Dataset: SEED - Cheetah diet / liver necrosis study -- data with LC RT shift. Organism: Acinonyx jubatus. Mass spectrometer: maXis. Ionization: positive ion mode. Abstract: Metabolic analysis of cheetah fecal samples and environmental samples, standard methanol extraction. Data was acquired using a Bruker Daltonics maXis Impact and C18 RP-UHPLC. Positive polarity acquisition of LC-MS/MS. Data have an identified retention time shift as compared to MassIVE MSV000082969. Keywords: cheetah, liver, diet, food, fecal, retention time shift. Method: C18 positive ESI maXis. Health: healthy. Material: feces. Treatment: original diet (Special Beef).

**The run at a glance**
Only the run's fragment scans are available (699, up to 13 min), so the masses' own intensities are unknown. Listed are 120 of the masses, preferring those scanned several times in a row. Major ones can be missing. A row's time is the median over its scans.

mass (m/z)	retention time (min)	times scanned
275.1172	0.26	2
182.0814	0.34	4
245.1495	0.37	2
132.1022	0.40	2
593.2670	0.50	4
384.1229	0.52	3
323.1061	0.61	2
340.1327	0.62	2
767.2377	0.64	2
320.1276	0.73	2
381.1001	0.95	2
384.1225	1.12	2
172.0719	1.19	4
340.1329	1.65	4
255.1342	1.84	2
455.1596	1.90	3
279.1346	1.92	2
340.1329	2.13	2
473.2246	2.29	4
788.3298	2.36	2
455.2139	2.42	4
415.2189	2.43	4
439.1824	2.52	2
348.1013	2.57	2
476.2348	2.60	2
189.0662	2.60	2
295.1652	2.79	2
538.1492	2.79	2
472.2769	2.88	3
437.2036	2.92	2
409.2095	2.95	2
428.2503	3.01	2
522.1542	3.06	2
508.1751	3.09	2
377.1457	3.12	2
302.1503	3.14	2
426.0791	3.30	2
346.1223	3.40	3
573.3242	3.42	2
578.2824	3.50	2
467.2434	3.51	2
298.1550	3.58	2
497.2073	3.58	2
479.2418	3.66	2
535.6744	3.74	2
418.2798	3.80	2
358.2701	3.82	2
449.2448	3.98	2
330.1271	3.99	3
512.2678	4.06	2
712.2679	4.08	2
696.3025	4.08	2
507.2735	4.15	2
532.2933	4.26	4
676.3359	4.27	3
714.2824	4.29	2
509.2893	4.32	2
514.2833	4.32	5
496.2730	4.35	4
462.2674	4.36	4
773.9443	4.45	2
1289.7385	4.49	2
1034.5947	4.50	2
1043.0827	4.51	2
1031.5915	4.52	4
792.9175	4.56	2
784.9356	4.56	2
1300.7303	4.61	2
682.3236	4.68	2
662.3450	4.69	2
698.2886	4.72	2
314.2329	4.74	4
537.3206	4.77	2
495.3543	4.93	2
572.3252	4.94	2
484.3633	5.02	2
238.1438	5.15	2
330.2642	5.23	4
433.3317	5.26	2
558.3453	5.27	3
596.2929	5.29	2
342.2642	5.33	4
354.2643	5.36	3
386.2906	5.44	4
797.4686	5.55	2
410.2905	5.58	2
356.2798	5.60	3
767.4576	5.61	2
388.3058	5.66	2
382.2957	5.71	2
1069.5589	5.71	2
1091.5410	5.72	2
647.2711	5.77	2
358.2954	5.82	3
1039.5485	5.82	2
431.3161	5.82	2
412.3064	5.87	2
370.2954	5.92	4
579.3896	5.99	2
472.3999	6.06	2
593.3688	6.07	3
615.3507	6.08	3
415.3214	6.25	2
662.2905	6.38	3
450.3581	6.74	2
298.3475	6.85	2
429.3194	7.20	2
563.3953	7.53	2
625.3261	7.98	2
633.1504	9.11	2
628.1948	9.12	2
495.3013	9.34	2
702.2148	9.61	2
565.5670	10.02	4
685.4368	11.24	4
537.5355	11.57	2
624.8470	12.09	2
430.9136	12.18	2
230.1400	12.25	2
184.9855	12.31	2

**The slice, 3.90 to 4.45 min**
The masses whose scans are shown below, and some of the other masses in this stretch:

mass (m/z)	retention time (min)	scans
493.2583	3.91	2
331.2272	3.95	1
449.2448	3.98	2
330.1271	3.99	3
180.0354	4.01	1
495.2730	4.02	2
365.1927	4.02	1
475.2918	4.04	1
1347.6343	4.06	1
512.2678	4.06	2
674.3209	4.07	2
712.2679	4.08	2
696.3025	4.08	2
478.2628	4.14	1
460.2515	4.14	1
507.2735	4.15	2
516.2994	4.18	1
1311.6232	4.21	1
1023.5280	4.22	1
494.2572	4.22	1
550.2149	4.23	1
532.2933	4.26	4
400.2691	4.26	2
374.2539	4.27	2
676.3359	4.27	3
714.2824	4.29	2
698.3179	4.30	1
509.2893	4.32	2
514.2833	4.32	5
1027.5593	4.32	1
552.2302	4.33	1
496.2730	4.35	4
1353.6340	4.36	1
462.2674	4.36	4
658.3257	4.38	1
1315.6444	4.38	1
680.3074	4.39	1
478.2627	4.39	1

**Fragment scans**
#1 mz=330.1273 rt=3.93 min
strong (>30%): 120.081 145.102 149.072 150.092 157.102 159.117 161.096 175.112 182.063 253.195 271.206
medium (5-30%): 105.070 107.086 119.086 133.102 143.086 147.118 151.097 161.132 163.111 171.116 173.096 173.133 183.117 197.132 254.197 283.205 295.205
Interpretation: [M+H]+ of C17H19N3O2S: Ufiprazole, COc1ccc2nc(SCc3ncc(C)c(OC)c3C)[nH]c2c1, or an isomer much like it.
Fragment ions:
m/z 197.132 C15H17+
m/z 183.117 C14H15+
m/z 182.063 C9H12NOS+
m/z 175.112 C12H15O+
m/z 173.133 C13H17+
m/z 173.096 C12H13O+
m/z 171.116 C13H15+
m/z 163.111 C11H15O+
m/z 161.132 C12H17+
m/z 161.096 C11H13O+
m/z 159.117 C12H15+
m/z 157.102 C12H13+
m/z 150.092 C9H12NO+
m/z 149.072 C8H9N2O+
m/z 147.118 C11H15+
m/z 145.102 C11H13+
m/z 143.086 C11H11+
m/z 133.102 C10H13+
m/z 120.081 C8H10N+
m/z 119.086 C9H11+
m/z 107.086 C8H11+
m/z 105.070 C8H9+
Candidates for C17H19N3O2S [M+H]+, with the chance of each:
Ufiprazole, COc1ccc2nc(SCc3ncc(C)c(OC)c3C)[nH]c2c1 50%
not listed 50%

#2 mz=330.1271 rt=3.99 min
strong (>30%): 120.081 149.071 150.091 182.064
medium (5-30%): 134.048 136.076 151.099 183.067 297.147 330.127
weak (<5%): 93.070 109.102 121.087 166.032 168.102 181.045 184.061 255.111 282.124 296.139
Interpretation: [M+H]+, C17H19N3O2S, c1(OC)c(C)cnc(CSc2nc3cc(OC)ccc3[nH]2)c1C, Ufiprazole [level 2].
Fragment ions:
m/z 330.127 C17H20N3O2S+ (precursor)
m/z 297.147 C17H19N3O2+•
m/z 296.139 C17H18N3O2+ loss of H2S
m/z 282.124 C16H16N3O2+ loss of CH4S
m/z 182.064 C9H12NOS+
m/z 168.102 C9H14NO2+
m/z 166.032 C8H8NOS+
m/z 151.099 C9H13NO+•
m/z 150.091 C9H12NO+
m/z 149.071 C8H9N2O+
m/z 136.076 C8H10NO+
m/z 120.081 C8H10N+
m/z 93.070 C7H9+

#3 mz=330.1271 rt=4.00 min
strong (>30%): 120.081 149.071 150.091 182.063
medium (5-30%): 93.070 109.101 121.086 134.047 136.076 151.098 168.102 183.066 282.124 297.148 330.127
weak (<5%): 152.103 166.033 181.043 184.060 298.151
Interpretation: C17H19N3O2S, seen as [M+H]+. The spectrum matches Ufiprazole, COc1ccc2[nH]c(SCc3ncc(C)c(OC)c3C)nc2c1 (MSI level 2).
Fragment ions:
m/z 330.127 C17H20N3O2S+ (precursor)
m/z 297.148 C17H19N3O2+•
m/z 282.124 C16H16N3O2+ loss of CH4S
m/z 182.063 C9H12NOS+
m/z 181.043 C8H9N2OS+
m/z 168.102 C9H14NO2+
m/z 166.033 C8H8NOS+
m/z 150.091 C9H12NO+
m/z 149.071 C8H9N2O+
m/z 136.076 C8H10NO+
m/z 120.081 C8H10N+
m/z 93.070 C7H9+

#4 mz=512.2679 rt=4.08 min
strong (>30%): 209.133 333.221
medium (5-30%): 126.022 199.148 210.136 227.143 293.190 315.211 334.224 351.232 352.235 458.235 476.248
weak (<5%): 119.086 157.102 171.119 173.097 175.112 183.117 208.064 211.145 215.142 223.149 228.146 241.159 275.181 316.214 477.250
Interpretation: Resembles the [M+H-H2O]+ spectrum of Taurocholic acid (CC(CCC(=O)NCCS(=O)(=O)O)C1CCC2C3C(O)CC4CC(O)CCC4(C)C3CC(O)C12C, m/z 498.2884); the precursor differs by +O -H2. Ion formula C26H42NO7S+. The formula is firmer than the structure.
Fragment ions:
m/z 476.248 C26H38NO5S+ loss of 2 H2O
m/z 351.232 C24H31O2+
m/z 333.221 C24H29O+
m/z 241.159 C17H21O+
m/z 227.143 C16H19O+
m/z 223.149 C17H19+
m/z 215.142 C15H19O+
m/z 209.133 C16H17+
m/z 208.064 C7H14NO4S+
m/z 199.148 C15H19+
m/z 183.117 C14H15+
m/z 175.112 C12H15O+
m/z 157.102 C12H13+
m/z 126.022 C2H8NO3S+
m/z 119.086 C9H11+

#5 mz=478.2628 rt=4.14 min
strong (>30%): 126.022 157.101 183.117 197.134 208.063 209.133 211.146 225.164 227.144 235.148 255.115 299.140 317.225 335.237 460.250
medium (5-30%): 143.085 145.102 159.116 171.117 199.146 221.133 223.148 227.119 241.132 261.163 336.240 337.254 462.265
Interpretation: Composition C26H40NO5S+; not identified further.
Fragment ions:
m/z 460.250 C26H38NO4S+ loss of H2O
m/z 337.254 C24H33O+
m/z 335.237 C24H31O+
m/z 261.163 C20H21+
m/z 241.132 C12H19NO4+•
m/z 235.148 C18H19+
m/z 227.144 C16H19O+
m/z 225.164 C17H21+
m/z 223.148 C17H19+
m/z 221.133 C17H17+
m/z 209.133 C16H17+
m/z 208.063 C7H14NO4S+
m/z 183.117 C14H15+
m/z 171.117 C13H15+
m/z 159.116 C12H15+
m/z 157.101 C12H13+
m/z 145.102 C11H13+
m/z 143.085 C11H11+
m/z 126.022 C2H8NO3S+

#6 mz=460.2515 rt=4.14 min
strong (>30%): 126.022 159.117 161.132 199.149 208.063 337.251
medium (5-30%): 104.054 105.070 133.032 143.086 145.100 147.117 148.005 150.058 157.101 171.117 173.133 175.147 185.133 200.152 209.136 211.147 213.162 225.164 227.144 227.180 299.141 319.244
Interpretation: Composition C26H38NO4S+; not identified further. Another ion of the same compound would help confirm this.
Fragment ions:
m/z 337.251 C24H33O+
m/z 227.180 C17H23+
m/z 227.144 C16H19O+
m/z 225.164 C17H21+
m/z 209.136 C13H21S+
m/z 208.063 C7H14NO4S+
m/z 199.149 C15H19+
m/z 185.133 C14H17+
m/z 173.133 C13H17+
m/z 171.117 C13H15+
m/z 161.132 C12H17+
m/z 159.117 C12H15+
m/z 157.101 C12H13+
m/z 150.058 C5H12NO2S+
m/z 147.117 C11H15+
m/z 143.086 C11H11+
m/z 133.032 C5H9O2S+
m/z 126.022 C2H8NO3S+
m/z 105.070 C8H9+
m/z 104.054 C4H10NS+

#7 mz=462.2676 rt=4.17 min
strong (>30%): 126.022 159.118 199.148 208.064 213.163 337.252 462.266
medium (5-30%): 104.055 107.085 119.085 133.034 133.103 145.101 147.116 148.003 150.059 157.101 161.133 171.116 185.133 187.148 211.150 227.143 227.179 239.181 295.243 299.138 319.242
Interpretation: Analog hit: Taurodeoxycholic acid | CC(CCC(=O)NCCS(=O)(=O)O)C1CCC2C3CCC4CC(O)CCC4(C)C3CC(O)C12C | [M+H-2H2O]+ | delta -2.0157 | -H2. That gives C26H40NO4S+. Treat the relationship as a lead only.
Fragment ions:
m/z 462.266 C26H40NO4S+ (precursor)
m/z 337.252 C24H33O+
m/z 319.242 C24H31+
m/z 227.179 C17H23+
m/z 227.143 C16H19O+
m/z 208.064 C7H14NO4S+
m/z 199.148 C15H19+
m/z 187.148 C14H19+
m/z 185.133 C14H17+
m/z 171.116 C13H15+
m/z 161.133 C12H17+
m/z 157.101 C12H13+
m/z 145.101 C11H13+
m/z 126.022 C2H8NO3S+
m/z 119.085 C9H11+
m/z 107.085 C8H11+

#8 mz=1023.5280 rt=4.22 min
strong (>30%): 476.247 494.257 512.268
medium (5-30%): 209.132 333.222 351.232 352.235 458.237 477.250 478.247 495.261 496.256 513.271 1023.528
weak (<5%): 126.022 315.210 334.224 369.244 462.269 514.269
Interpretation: Composition C52H83N2O14S2+; not identified further. Class: Steroids and steroid derivatives. Another ion of the same compound would help confirm this.
Fragment ions:
m/z 1023.528 C52H83N2O14S2+ (precursor)
m/z 476.247 C26H38NO5S+

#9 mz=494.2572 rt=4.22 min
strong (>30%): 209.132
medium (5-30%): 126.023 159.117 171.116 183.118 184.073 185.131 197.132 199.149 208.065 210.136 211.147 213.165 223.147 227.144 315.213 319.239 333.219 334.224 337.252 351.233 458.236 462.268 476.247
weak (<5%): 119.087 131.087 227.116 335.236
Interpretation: Composition C26H40NO6S+; not identified further. Class: Steroids and steroid derivatives.
Fragment ions:
m/z 476.247 C26H38NO5S+ loss of H2O
m/z 458.236 C26H36NO4S+ loss of 2 H2O
m/z 351.233 C24H31O2+
m/z 337.252 C24H33O+
m/z 335.236 C24H31O+
m/z 227.144 C16H19O+
m/z 213.165 C16H21+
m/z 209.132 C16H17+
m/z 199.149 C15H19+
m/z 197.132 C15H17+
m/z 183.118 C14H15+
m/z 171.116 C13H15+
m/z 159.117 C12H15+
m/z 131.087 C10H11+
m/z 126.023 C2H8NO3S+

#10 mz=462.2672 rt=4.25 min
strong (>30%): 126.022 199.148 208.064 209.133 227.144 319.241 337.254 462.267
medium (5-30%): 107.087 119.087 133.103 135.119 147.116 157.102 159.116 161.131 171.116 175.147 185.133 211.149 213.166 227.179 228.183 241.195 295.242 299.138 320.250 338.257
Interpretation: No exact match. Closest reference: Taurodeoxycholic acid, CC(CCC(=O)NCCS(=O)(=O)O)C1CCC2C3CCC4CC(O)CCC4(C)C3CC(O)C12C ([M+H-2H2O]+ 464.2829), shifted by -2.0157 (-H2). That gives C26H40NO4S+. Treat the relationship as a lead only.
Fragment ions:
m/z 462.267 C26H40NO4S+ (precursor)
m/z 337.254 C24H33O+
m/z 320.250 C24H32+•
m/z 319.241 C24H31+
m/z 241.195 C18H25+
m/z 227.179 C17H23+
m/z 209.133 C16H17+
m/z 208.064 C7H14NO4S+
m/z 199.148 C15H19+
m/z 185.133 C14H17+
m/z 159.116 C12H15+
m/z 157.102 C12H13+
m/z 126.022 C2H8NO3S+

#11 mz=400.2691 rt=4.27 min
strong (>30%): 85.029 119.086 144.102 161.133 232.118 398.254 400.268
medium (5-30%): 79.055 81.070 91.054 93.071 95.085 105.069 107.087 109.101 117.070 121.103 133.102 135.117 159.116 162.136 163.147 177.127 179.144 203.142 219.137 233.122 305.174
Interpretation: acylcarnitine; CAR 14:2;O2; C21H37NO6; [M+H]+.
Fragment ions:
m/z 400.268 C21H38NO6+ (precursor)
m/z 305.174 C18H25O4+
m/z 232.118 C10H18NO5+
m/z 219.137 C14H19O2+
m/z 203.142 C14H19O+
m/z 179.144 C12H19O+
m/z 177.127 C12H17O+
m/z 161.133 C12H17+
m/z 159.116 C12H15+
m/z 144.102 C7H14NO2+
m/z 135.117 C10H15+
m/z 133.102 C10H13+
m/z 119.086 C9H11+
m/z 117.070 C9H9+
m/z 109.101 C8H13+
m/z 105.069 C8H9+
m/z 95.085 C7H11+
m/z 93.071 C7H9+
m/z 91.054 C7H7+
m/z 85.029 C4H5O2+
m/z 81.070 C6H9+
m/z 79.055 C6H7+

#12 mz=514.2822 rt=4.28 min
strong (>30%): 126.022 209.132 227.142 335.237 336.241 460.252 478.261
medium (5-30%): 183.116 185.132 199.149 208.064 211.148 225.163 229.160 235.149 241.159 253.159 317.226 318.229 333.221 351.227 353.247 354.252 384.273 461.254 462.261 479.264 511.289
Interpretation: Composition C26H44NO7S+; not identified further. Class: Steroids and steroid derivatives.
Fragment ions:
m/z 478.261 C26H40NO5S+ loss of 2 H2O
m/z 460.252 C26H38NO4S+ loss of 3 H2O
m/z 353.247 C24H33O2+
m/z 335.237 C24H31O+
m/z 333.221 C24H29O+
m/z 317.226 C24H29+
m/z 253.159 C18H21O+
m/z 241.159 C17H21O+
m/z 235.149 C18H19+
m/z 229.160 C16H21O+
m/z 227.142 C16H19O+
m/z 225.163 C17H21+
m/z 211.148 C16H19+
m/z 209.132 C16H17+
m/z 208.064 C7H14NO4S+
m/z 199.149 C15H19+
m/z 185.132 C14H17+
m/z 183.116 C14H15+
m/z 126.022 C2H8NO3S+

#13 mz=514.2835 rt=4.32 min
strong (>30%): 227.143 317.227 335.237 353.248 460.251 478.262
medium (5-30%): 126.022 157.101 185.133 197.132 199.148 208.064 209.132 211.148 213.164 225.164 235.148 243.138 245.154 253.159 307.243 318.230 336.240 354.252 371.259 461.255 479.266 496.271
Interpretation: Composition C26H44NO7S+; not identified further.
Fragment ions:
m/z 496.271 C26H42NO6S+ loss of H2O
m/z 478.262 C26H40NO5S+ loss of 2 H2O
m/z 460.251 C26H38NO4S+ loss of 3 H2O
m/z 371.259 C24H35O3+
m/z 353.248 C24H33O2+
m/z 335.237 C24H31O+
m/z 317.227 C24H29+
m/z 307.243 C23H31+
m/z 253.159 C18H21O+
m/z 245.154 C16H21O2+
m/z 243.138 C16H19O2+
m/z 235.148 C18H19+
m/z 227.143 C16H19O+
m/z 225.164 C17H21+
m/z 213.164 C16H21+
m/z 211.148 C16H19+
m/z 209.132 C16H17+
m/z 208.064 C7H14NO4S+
m/z 199.148 C15H19+
m/z 197.132 C15H17+
m/z 185.133 C14H17+
m/z 157.101 C12H13+
m/z 126.022 C2H8NO3S+

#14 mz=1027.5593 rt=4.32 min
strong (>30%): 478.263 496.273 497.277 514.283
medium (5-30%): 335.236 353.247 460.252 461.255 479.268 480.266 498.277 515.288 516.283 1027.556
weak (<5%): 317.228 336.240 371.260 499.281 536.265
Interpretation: Composition C52H87N2O14S2+; not identified further.
Fragment ions:
m/z 1027.556 C52H87N2O14S2+ (precursor)
m/z 460.252 C26H38NO4S+

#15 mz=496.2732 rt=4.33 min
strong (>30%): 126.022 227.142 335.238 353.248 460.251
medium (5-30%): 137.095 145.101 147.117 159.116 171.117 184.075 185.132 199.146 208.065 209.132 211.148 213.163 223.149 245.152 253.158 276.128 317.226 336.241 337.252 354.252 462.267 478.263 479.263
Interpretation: Composition C26H42NO6S+; not identified further.
Fragment ions:
m/z 478.263 C26H40NO5S+ loss of H2O
m/z 460.251 C26H38NO4S+ loss of 2 H2O
m/z 353.248 C24H33O2+
m/z 337.252 C24H33O+
m/z 335.238 C24H31O+
m/z 317.226 C24H29+
m/z 276.128 C12H22NO4S+
m/z 253.158 C18H21O+
m/z 227.142 C16H19O+
m/z 223.149 C17H19+
m/z 213.163 C16H21+
m/z 211.148 C16H19+
m/z 209.132 C16H17+
m/z 185.132 C14H17+
m/z 184.075 C12H10NO+
m/z 171.117 C13H15+
m/z 147.117 C11H15+
m/z 145.101 C11H13+
m/z 126.022 C2H8NO3S+

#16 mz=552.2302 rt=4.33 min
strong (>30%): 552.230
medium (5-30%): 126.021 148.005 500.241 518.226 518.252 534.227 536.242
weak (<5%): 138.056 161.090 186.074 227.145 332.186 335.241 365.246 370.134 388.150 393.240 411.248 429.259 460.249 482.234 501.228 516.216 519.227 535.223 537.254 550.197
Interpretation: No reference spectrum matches. No confident formula. Fragments with one fitting formula: 138.056 C7H8NO2+.

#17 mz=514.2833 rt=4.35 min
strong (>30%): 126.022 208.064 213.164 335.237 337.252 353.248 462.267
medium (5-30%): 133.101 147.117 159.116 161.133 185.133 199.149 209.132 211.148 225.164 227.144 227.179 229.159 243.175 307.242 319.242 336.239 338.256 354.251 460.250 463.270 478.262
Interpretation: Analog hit: (((3a,7a,14a)-3,7,14-trihydroxy-24-oxocholan-24-yl)amino)ethanesulfonic acid | CC(CCC(=O)NCCS(=O)(=O)O)C1CCC2(O)C3C(O)CC4CC(O)CCC4(C)C3CCC12C | [M+H-2H2O]+ | delta +34.0055 | +H2O2. Ion formula C26H44NO7S+. Most simply two hydroxyls across a double bond, position undetermined. The formula is firmer than the structure.
Fragment ions:
m/z 353.248 C24H33O2+
m/z 337.252 C24H33O+
m/z 319.242 C24H31+
m/z 229.159 C16H21O+
m/z 227.179 C17H23+
m/z 227.144 C16H19O+
m/z 225.164 C17H21+
m/z 213.164 C16H21+
m/z 211.148 C16H19+
m/z 209.132 C16H17+
m/z 208.064 C7H14NO4S+
m/z 199.149 C15H19+
m/z 185.133 C14H17+
m/z 161.133 C12H17+
m/z 159.116 C12H15+
m/z 147.117 C11H15+
m/z 133.101 C10H13+
m/z 126.022 C2H8NO3S+

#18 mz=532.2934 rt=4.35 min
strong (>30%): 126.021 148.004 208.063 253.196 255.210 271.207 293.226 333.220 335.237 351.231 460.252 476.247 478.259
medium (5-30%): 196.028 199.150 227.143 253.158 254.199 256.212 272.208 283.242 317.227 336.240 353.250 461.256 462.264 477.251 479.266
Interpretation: C26H46NO8S+; most likely C26H45NO8S as [M+H]+. No structure assigned.
Fragment ions:
m/z 479.266 C23H43O8S+ loss of C3H3N
m/z 460.252 C26H38NO4S+
m/z 353.250 C21H37O2S+
m/z 351.231 C24H31O2+
m/z 335.237 C24H31O+
m/z 317.227 C24H29+
m/z 283.242 C21H31+
m/z 271.207 C19H27O+
m/z 255.210 C19H27+
m/z 253.196 C19H25+
m/z 253.158 C18H21O+
m/z 227.143 C16H19O+
m/z 208.063 C7H14NO4S+
m/z 196.028 C5H10NO5S+
m/z 126.021 C2H8NO3S+

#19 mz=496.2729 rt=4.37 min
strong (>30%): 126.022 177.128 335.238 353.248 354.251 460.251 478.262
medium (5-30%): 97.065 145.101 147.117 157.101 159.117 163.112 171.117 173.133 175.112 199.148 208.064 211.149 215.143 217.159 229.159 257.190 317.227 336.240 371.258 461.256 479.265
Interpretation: Composition C26H42NO6S+; not identified further.
Fragment ions:
m/z 478.262 C26H40NO5S+ loss of H2O
m/z 460.251 C26H38NO4S+ loss of 2 H2O
m/z 371.258 C24H35O3+
m/z 353.248 C24H33O2+
m/z 335.238 C24H31O+
m/z 317.227 C24H29+
m/z 257.190 C18H25O+
m/z 229.159 C16H21O+
m/z 217.159 C15H21O+
m/z 215.143 C15H19O+
m/z 211.149 C16H19+
m/z 208.064 C7H14NO4S+
m/z 199.148 C15H19+
m/z 177.128 C12H17O+
m/z 175.112 C12H15O+
m/z 173.133 C13H17+
m/z 171.117 C13H15+
m/z 163.112 C11H15O+
m/z 159.117 C12H15+
m/z 157.101 C12H13+
m/z 147.117 C11H15+
m/z 145.101 C11H13+
m/z 126.022 C2H8NO3S+
m/z 97.065 C6H9O+

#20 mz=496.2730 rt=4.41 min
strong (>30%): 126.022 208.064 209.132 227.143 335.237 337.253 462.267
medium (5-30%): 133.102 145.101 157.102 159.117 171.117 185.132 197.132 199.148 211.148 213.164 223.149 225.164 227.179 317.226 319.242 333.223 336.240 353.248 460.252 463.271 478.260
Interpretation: Composition C26H42NO6S+; not identified further.
Fragment ions:
m/z 478.260 C26H40NO5S+ loss of H2O
m/z 460.252 C26H38NO4S+ loss of 2 H2O
m/z 353.248 C24H33O2+
m/z 337.253 C24H33O+
m/z 335.237 C24H31O+
m/z 333.223 C24H29O+
m/z 319.242 C24H31+
m/z 317.226 C24H29+
m/z 227.179 C17H23+
m/z 227.143 C16H19O+
m/z 225.164 C17H21+
m/z 223.149 C17H19+
m/z 213.164 C16H21+
m/z 211.148 C16H19+
m/z 209.132 C16H17+
m/z 208.064 C7H14NO4S+
m/z 199.148 C15H19+
m/z 197.132 C15H17+
m/z 185.132 C14H17+
m/z 171.117 C13H15+
m/z 159.117 C12H15+
m/z 157.102 C12H13+
m/z 145.101 C11H13+
m/z 133.102 C10H13+
m/z 126.022 C2H8NO3S+

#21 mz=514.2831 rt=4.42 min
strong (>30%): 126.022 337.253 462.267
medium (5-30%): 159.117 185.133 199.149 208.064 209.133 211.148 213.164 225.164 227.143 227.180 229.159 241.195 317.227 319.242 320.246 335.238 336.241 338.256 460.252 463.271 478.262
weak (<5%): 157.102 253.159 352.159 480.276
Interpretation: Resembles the [M+H-H2O]+ spectrum of Taurocholic acid (CC(CCC(=O)NCCS(=O)(=O)O)C1CCC2C3C(O)CC4CC(O)CCC4(C)C3CC(O)C12C, m/z 498.2884); the precursor differs by +O. Ion formula C26H44NO7S+. Likely change: an extra oxygen (hydroxylated or oxidized form). The link is tentative.
Fragment ions:
m/z 478.262 C26H40NO5S+ loss of 2 H2O
m/z 352.159 C18H26NO4S+
m/z 337.253 C24H33O+
m/z 335.238 C24H31O+
m/z 319.242 C24H31+
m/z 253.159 C18H21O+
m/z 241.195 C18H25+
m/z 229.159 C16H21O+
m/z 227.180 C17H23+
m/z 227.143 C16H19O+
m/z 225.164 C17H21+
m/z 213.164 C16H21+
m/z 211.148 C16H19+
m/z 209.133 C16H17+
m/z 208.064 C7H14NO4S+
m/z 199.149 C15H19+
m/z 185.133 C14H17+
m/z 159.117 C12H15+
m/z 157.102 C12H13+
m/z 126.022 C2H8NO3S+

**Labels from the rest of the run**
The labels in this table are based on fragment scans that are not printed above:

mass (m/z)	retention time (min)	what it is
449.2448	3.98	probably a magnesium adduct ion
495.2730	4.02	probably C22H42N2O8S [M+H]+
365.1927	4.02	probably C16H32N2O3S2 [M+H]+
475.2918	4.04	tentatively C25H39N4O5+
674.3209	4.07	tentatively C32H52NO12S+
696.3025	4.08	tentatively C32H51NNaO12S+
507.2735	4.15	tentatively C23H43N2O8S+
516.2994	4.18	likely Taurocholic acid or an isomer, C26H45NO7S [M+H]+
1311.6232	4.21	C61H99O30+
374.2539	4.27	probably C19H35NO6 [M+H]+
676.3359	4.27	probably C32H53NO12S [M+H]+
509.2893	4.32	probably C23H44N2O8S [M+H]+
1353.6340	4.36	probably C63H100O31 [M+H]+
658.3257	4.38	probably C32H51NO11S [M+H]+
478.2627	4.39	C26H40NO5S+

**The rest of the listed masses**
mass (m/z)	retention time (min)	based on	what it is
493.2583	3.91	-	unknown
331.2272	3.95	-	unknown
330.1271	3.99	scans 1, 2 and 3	Ufiprazole or an isomer, C17H19N3O2S [M+H]+
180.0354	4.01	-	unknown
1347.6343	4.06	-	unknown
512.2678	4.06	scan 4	C26H42NO7S+
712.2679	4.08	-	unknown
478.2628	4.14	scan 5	C26H40NO5S+
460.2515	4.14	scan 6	probably C26H38NO4S+
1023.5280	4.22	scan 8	probably C52H83N2O14S2+
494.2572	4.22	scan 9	C26H40NO6S+
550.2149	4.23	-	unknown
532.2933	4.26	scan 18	probably C26H45NO8S [M+H]+
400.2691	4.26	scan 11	CAR 14:2;O2, C21H37NO6 [M+H]+
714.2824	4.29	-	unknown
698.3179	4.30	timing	probably [M+Na]+ of the molecule that gives 676.3359 (C32H53NO12S)
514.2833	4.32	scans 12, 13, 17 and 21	C26H44NO7S+
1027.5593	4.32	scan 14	C52H87N2O14S2+
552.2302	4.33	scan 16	unknown
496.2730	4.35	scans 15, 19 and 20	C26H42NO6S+
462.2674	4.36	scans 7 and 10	C26H40NO4S+
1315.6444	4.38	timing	probably [2M+H]+ of the molecule that gives 658.3257 (C32H51NO11S)
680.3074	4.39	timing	probably [M+Na]+ of the molecule that gives 658.3257 (C32H51NO11S)

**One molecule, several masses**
- At 4.27 min, 2 masses probably come from one molecule, C32H53NO12S: 676.3359 [M+H]+ and 698.3179 [M+Na]+.
- At 4.38 min, 3 masses probably come from one molecule, C32H51NO11S: 658.3257 [M+H]+, 680.3074 [M+Na]+ and 1315.6444 [2M+H]+.